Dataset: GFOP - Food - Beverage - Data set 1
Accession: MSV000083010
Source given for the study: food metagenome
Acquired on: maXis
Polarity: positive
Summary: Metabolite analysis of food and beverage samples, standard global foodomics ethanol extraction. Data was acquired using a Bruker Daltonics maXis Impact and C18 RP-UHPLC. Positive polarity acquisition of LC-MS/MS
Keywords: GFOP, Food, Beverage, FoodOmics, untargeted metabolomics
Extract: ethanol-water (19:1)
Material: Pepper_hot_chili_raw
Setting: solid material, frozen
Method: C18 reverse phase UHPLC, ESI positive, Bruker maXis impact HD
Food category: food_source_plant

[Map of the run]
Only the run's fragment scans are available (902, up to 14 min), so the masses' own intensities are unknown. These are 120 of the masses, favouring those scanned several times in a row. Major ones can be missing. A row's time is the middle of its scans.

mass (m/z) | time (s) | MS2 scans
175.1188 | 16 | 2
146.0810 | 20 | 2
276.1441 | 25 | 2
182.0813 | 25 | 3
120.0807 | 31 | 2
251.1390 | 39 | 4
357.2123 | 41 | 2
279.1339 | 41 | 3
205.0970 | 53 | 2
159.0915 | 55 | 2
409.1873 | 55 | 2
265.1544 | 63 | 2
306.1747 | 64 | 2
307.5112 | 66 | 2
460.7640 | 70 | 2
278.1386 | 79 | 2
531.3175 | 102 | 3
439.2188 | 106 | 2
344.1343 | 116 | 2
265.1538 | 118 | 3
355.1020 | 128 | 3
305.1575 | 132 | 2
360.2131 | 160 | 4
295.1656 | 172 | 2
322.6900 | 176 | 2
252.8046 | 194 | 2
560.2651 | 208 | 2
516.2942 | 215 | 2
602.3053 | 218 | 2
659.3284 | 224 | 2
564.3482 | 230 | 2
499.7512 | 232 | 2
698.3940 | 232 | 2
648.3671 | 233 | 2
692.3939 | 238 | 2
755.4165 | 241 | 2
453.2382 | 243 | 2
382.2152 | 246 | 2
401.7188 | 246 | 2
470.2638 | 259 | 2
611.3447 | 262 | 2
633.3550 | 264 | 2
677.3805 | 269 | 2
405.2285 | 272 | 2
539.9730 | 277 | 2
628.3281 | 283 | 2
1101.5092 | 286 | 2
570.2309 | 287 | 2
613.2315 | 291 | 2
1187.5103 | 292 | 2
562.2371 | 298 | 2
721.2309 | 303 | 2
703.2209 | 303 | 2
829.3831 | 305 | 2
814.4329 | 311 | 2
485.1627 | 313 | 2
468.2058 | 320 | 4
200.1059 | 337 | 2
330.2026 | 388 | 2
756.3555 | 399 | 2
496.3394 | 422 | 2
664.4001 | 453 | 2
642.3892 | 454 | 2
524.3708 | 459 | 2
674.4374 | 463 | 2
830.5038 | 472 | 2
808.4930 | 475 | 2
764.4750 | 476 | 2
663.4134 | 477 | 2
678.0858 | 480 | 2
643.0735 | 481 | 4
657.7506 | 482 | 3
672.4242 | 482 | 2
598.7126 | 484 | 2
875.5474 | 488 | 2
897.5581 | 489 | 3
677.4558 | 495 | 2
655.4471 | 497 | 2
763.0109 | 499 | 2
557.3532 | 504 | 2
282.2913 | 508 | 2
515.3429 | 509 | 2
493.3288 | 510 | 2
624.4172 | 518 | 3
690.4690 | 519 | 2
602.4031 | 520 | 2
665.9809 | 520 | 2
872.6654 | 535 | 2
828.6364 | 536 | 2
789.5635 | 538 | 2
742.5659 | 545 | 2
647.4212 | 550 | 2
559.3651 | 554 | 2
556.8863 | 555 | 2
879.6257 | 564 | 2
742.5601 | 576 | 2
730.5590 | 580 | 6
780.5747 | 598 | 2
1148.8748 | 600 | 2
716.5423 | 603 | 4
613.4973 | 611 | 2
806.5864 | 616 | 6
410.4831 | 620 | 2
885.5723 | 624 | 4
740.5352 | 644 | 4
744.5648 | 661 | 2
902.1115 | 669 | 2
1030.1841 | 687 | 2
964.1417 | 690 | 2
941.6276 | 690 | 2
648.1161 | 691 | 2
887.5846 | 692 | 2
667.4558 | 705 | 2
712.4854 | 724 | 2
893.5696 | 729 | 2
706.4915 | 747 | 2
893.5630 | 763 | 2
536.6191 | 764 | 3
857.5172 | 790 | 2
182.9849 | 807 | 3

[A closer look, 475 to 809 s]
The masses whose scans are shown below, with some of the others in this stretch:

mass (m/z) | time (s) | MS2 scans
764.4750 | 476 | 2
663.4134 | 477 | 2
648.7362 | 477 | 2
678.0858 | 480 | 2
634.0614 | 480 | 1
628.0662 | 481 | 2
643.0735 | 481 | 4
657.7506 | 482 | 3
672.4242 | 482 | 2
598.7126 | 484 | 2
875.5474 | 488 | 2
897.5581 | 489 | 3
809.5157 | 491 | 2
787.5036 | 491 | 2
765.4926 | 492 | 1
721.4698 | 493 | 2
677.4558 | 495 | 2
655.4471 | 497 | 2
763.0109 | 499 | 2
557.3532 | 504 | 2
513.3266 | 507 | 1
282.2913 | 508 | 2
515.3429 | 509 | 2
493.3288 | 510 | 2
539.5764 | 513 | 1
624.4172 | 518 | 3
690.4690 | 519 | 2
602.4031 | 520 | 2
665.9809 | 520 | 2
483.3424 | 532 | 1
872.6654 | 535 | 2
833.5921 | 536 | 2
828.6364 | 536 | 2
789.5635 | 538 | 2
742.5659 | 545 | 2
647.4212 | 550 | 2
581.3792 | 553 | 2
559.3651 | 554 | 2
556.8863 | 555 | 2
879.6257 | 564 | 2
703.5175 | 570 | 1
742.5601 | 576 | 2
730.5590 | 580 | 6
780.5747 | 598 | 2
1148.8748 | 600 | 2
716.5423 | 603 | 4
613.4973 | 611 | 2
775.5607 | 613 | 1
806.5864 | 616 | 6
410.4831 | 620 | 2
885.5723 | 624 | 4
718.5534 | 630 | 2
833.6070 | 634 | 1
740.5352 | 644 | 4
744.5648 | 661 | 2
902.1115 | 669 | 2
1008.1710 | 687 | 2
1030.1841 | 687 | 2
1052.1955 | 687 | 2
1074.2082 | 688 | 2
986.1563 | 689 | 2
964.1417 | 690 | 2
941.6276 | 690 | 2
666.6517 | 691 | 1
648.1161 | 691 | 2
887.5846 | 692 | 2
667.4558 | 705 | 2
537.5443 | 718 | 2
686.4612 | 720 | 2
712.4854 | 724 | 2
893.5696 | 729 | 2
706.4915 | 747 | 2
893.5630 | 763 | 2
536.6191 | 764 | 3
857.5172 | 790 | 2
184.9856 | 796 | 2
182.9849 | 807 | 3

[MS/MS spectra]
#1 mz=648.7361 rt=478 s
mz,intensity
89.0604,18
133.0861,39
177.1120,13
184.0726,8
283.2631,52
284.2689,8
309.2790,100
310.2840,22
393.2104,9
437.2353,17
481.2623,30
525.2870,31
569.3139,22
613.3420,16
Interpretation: Small ions: 133.0861 C6H13O3+, 89.0604 C4H9O2+.

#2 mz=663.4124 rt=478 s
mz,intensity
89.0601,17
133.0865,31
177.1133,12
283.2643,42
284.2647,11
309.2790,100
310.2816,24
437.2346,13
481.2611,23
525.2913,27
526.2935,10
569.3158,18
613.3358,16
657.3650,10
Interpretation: Small ions: 133.0865 C6H13O3+, 89.0601 C4H9O2+.

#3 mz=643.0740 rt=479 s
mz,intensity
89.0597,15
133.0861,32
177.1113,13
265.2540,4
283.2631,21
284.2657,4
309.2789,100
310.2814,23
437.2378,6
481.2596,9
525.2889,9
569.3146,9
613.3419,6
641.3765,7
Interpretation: Small ions: 133.0861 C6H13O3+, 89.0597 C4H9O2+.

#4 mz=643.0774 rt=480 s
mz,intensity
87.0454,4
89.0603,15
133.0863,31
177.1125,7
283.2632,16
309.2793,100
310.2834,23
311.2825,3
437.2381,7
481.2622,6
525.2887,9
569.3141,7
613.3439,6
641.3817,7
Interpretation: Small ions: 133.0863 C6H13O3+, 89.0603 C4H9O2+.

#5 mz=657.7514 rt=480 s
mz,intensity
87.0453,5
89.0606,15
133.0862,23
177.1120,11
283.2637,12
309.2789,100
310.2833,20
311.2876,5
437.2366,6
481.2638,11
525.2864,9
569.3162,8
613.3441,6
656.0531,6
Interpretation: Small ions: 133.0862 C6H13O3+, 89.0606 C4H9O2+.

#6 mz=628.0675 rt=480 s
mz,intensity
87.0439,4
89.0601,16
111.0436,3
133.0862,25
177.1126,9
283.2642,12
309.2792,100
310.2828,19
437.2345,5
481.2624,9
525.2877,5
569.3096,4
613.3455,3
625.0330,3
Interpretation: Small ions: 133.0862 C6H13O3+, 89.0601 C4H9O2+.

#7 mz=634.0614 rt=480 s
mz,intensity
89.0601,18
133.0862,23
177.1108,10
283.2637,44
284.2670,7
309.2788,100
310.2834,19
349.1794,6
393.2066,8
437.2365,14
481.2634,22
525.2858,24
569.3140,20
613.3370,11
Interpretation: Small ions: 133.0862 C6H13O3+, 89.0601 C4H9O2+.

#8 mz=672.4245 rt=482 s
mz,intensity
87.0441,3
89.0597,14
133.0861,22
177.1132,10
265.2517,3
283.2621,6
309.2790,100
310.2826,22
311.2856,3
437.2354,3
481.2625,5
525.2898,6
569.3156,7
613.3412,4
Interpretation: Probably PC 25:1;O, C33H64NO9P, as [M+Na]+. This scan alone may not settle the call.

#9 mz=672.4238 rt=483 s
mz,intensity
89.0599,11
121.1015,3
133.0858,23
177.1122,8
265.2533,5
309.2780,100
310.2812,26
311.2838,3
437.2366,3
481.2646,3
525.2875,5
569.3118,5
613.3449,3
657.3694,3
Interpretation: Probably PC 25:1;O, C33H64NO9P, as [M+Na]+. This scan alone may not settle the call.

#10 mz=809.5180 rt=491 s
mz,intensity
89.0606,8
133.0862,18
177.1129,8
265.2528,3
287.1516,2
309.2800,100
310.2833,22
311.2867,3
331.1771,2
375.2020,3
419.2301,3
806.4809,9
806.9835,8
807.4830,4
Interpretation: Small ions: 133.0862 C6H13O3+, 89.0606 C4H9O2+.

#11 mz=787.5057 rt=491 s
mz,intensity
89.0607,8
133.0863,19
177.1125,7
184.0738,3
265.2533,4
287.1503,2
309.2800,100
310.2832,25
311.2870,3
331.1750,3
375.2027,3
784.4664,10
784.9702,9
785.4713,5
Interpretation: Small ions: 133.0863 C6H13O3+, 89.0607 C4H9O2+.

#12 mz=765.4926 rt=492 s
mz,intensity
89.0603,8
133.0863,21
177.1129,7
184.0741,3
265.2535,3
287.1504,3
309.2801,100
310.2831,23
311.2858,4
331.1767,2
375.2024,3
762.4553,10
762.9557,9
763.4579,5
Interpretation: Small ions: 133.0863 C6H13O3+, 89.0603 C4H9O2+.

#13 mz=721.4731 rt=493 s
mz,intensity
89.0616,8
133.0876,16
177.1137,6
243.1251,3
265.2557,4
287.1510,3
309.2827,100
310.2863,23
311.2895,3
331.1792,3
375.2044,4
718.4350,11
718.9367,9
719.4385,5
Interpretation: Tentative composition C39H71NaO8P+. Another ion of the same compound would help confirm this. Some main peaks are unassigned, so the spectrum may be mixed.

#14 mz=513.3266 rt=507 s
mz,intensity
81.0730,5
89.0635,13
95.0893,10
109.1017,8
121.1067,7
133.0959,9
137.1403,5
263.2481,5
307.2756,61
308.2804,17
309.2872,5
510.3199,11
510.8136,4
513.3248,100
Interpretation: Small ions: 133.0959 C5H13N2O2+, 109.1017 C8H13+.

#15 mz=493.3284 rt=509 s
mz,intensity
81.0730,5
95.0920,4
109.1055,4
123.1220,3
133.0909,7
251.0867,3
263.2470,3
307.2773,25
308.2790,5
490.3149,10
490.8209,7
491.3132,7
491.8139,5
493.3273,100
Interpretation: Tentative composition C25H50O7P+. This scan alone may not settle the call.

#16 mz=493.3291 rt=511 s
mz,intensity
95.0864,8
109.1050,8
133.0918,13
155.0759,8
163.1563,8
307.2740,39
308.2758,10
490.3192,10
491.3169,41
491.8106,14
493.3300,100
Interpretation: Tentative composition C25H50O7P+.

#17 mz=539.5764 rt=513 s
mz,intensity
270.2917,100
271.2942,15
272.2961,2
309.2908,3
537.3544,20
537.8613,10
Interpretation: Possibly a dimer of the ion at 270.2917. Ranked ion formulas (unconfirmed): C36H75O2+ 0.10.

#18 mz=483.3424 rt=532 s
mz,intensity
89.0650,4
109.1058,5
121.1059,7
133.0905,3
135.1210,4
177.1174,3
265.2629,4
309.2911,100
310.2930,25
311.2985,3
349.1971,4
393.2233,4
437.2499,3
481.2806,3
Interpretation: Tentative composition C26H47N2O6+.

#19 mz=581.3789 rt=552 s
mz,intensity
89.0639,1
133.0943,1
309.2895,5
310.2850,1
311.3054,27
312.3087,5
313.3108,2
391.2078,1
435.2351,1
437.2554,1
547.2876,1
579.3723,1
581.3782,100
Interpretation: Ranked ion formulas (unconfirmed): C31H53N2O8+ 0.10.

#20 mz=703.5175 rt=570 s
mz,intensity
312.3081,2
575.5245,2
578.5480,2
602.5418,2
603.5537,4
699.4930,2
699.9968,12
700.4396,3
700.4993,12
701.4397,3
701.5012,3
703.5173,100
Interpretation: Tentative composition C39H74O8P+. The selected precursor is its M+2 isotope peak.

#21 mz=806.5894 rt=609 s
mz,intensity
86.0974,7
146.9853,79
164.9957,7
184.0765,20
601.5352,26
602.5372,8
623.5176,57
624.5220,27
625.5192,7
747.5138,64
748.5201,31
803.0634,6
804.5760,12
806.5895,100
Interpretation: Neutral losses: C3H9N to 747.5138. Small ions: 86.0974 C5H12N+.

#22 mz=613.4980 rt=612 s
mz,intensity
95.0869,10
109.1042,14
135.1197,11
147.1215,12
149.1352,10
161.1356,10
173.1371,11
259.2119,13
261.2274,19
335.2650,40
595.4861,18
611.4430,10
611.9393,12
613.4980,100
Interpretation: Neutral losses: H2O to 595.4861.

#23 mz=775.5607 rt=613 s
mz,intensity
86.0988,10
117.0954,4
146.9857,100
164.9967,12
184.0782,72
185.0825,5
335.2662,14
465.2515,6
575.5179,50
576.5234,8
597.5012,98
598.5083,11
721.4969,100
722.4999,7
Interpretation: Tentative composition C41H80N2O9P+.

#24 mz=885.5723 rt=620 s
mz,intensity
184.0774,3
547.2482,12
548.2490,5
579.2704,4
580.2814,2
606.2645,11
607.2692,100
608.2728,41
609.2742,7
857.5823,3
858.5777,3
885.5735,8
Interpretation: Tentative composition C47H83NO12P+. The selected precursor is its M+1 isotope peak.

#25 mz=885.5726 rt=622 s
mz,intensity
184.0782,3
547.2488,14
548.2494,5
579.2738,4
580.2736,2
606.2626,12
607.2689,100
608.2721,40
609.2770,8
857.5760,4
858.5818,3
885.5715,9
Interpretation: Tentative composition C46H86KO13+. Another ion of the same compound would help confirm this.

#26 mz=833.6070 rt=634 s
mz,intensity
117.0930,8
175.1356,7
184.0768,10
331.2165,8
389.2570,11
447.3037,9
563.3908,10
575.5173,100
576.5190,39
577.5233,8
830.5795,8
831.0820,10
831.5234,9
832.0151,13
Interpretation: Tentative composition C47H87NaO8P+. Another ion of the same compound would help confirm this.

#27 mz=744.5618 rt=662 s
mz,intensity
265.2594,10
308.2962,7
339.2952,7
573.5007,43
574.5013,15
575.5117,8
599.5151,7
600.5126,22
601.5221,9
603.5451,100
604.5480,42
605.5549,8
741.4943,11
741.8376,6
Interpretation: Tentative composition C41H78NO10+. This spectrum alone may not be enough to confirm it.
Chance of each structure for C41H77NO10 [M+H]+: CCCCCCCCCCCCC(O)C(=O)NC(COC1OC(C(=O)O)C(O)C(O)C1O)C(O)CCCCCCCCCC1CC1CCCCCC 26%; not listed 74%

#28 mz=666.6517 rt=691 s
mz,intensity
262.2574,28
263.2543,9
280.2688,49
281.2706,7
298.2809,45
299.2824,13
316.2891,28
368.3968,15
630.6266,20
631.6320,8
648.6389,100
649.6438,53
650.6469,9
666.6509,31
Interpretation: Neutral losses: H2O to 648.6389.

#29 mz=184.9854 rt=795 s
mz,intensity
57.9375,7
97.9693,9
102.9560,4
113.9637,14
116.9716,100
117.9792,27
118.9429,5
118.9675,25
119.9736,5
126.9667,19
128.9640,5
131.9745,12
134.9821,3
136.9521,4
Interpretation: Reads as inorganic or metal-containing ion.

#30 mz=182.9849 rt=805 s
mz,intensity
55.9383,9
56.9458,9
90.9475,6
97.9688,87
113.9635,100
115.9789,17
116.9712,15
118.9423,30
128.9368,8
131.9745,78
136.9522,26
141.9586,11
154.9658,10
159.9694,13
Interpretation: Reads as inorganic or metal-containing ion.

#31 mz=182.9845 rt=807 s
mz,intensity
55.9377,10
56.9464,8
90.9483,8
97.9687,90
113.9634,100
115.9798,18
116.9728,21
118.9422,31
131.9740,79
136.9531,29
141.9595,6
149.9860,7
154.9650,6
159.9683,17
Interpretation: Reads as inorganic or metal-containing ion.

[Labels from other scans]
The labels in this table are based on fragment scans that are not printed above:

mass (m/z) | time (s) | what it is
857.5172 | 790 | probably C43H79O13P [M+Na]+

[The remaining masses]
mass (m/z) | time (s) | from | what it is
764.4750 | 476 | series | likely a PEG-type polymer or detergent, in a series 44.026 Da apart in neutral mass
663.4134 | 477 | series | likely a PEG-type polymer or detergent, in a series 44.026 Da apart in neutral mass
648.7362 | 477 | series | likely a PEG-type polymer or detergent, in a series 44.026 Da apart in neutral mass
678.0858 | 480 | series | likely a PEG-type polymer or detergent, in a series 44.026 Da apart in neutral mass
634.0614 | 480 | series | likely a PEG-type polymer or detergent, in a series 44.026 Da apart in neutral mass
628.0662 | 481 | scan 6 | unknown
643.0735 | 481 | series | likely a PEG-type polymer or detergent, in a series 44.026 Da apart in neutral mass
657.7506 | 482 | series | likely a PEG-type polymer or detergent, in a series 44.026 Da apart in neutral mass
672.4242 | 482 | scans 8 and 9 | likely PC 25:1;O, C33H64NO9P [M+Na]+, though it lies in a PEG-type series
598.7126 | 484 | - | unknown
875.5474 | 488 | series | likely a PEG-type polymer or detergent, in a series 44.026 Da apart in neutral mass
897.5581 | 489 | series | likely a PEG-type polymer or detergent, in a series 44.026 Da apart in neutral mass
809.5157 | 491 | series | likely a PEG-type polymer or detergent, in a series 44.026 Da apart in neutral mass
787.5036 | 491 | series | likely a PEG-type polymer or detergent, in a series 44.026 Da apart in neutral mass
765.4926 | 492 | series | likely a PEG-type polymer or detergent, in a series 44.026 Da apart in neutral mass
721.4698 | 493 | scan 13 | tentatively C39H71NaO8P+ (the spectrum may be mixed), in a PEG-type series, so probably a contaminant
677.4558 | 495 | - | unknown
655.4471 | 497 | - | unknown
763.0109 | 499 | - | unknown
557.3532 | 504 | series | likely a PEG-type polymer or detergent, in a series 44.026 Da apart in neutral mass
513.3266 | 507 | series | likely a PEG-type polymer or detergent, in a series 44.026 Da apart in neutral mass
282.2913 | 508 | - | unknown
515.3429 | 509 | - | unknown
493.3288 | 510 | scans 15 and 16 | tentatively C25H50O7P+
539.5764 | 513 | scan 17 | unknown
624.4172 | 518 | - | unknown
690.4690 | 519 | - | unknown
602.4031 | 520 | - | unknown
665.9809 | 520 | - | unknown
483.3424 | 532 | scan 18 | tentatively C26H47N2O6+
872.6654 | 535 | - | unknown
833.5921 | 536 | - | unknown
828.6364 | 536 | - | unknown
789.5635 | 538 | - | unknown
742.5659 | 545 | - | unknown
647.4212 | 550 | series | likely a PEG-type polymer or detergent, in a series 44.026 Da apart in neutral mass
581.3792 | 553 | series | likely a PEG-type polymer or detergent, in a series 44.026 Da apart in neutral mass
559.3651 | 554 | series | likely a PEG-type polymer or detergent, in a series 44.026 Da apart in neutral mass
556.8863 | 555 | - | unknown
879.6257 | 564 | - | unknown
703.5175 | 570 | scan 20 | perhaps an isotope peak of C39H74O8P+
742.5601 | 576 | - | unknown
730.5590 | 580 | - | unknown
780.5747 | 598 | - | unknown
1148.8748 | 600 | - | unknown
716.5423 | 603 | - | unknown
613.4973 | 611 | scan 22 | unknown
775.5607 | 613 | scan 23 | tentatively C41H80N2O9P+
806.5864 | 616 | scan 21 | unknown
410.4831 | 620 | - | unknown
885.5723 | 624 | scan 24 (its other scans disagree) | perhaps an isotope peak of C47H83NO12P+
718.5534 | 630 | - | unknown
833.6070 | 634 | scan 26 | tentatively C47H87NaO8P+
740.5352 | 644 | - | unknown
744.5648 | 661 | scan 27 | tentatively C41H78NO10+
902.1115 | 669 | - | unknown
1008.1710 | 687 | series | likely a PEG-type polymer or detergent, in a series 44.026 Da apart in neutral mass
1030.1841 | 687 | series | likely a PEG-type polymer or detergent, in a series 44.026 Da apart in neutral mass
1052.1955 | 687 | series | likely a PEG-type polymer or detergent, in a series 44.026 Da apart in neutral mass
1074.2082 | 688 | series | likely a PEG-type polymer or detergent, in a series 44.026 Da apart in neutral mass
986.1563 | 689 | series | likely a PEG-type polymer or detergent, in a series 44.026 Da apart in neutral mass
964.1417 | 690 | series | likely a PEG-type polymer or detergent, in a series 44.026 Da apart in neutral mass
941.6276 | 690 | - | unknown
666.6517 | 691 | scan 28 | unknown
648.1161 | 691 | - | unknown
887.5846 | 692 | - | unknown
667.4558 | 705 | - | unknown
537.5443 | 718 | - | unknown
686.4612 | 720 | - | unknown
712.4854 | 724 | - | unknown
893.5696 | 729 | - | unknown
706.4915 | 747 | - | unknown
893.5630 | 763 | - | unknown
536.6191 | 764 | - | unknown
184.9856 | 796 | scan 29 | probably an inorganic or metal-containing ion
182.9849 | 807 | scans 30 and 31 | probably an inorganic or metal-containing ion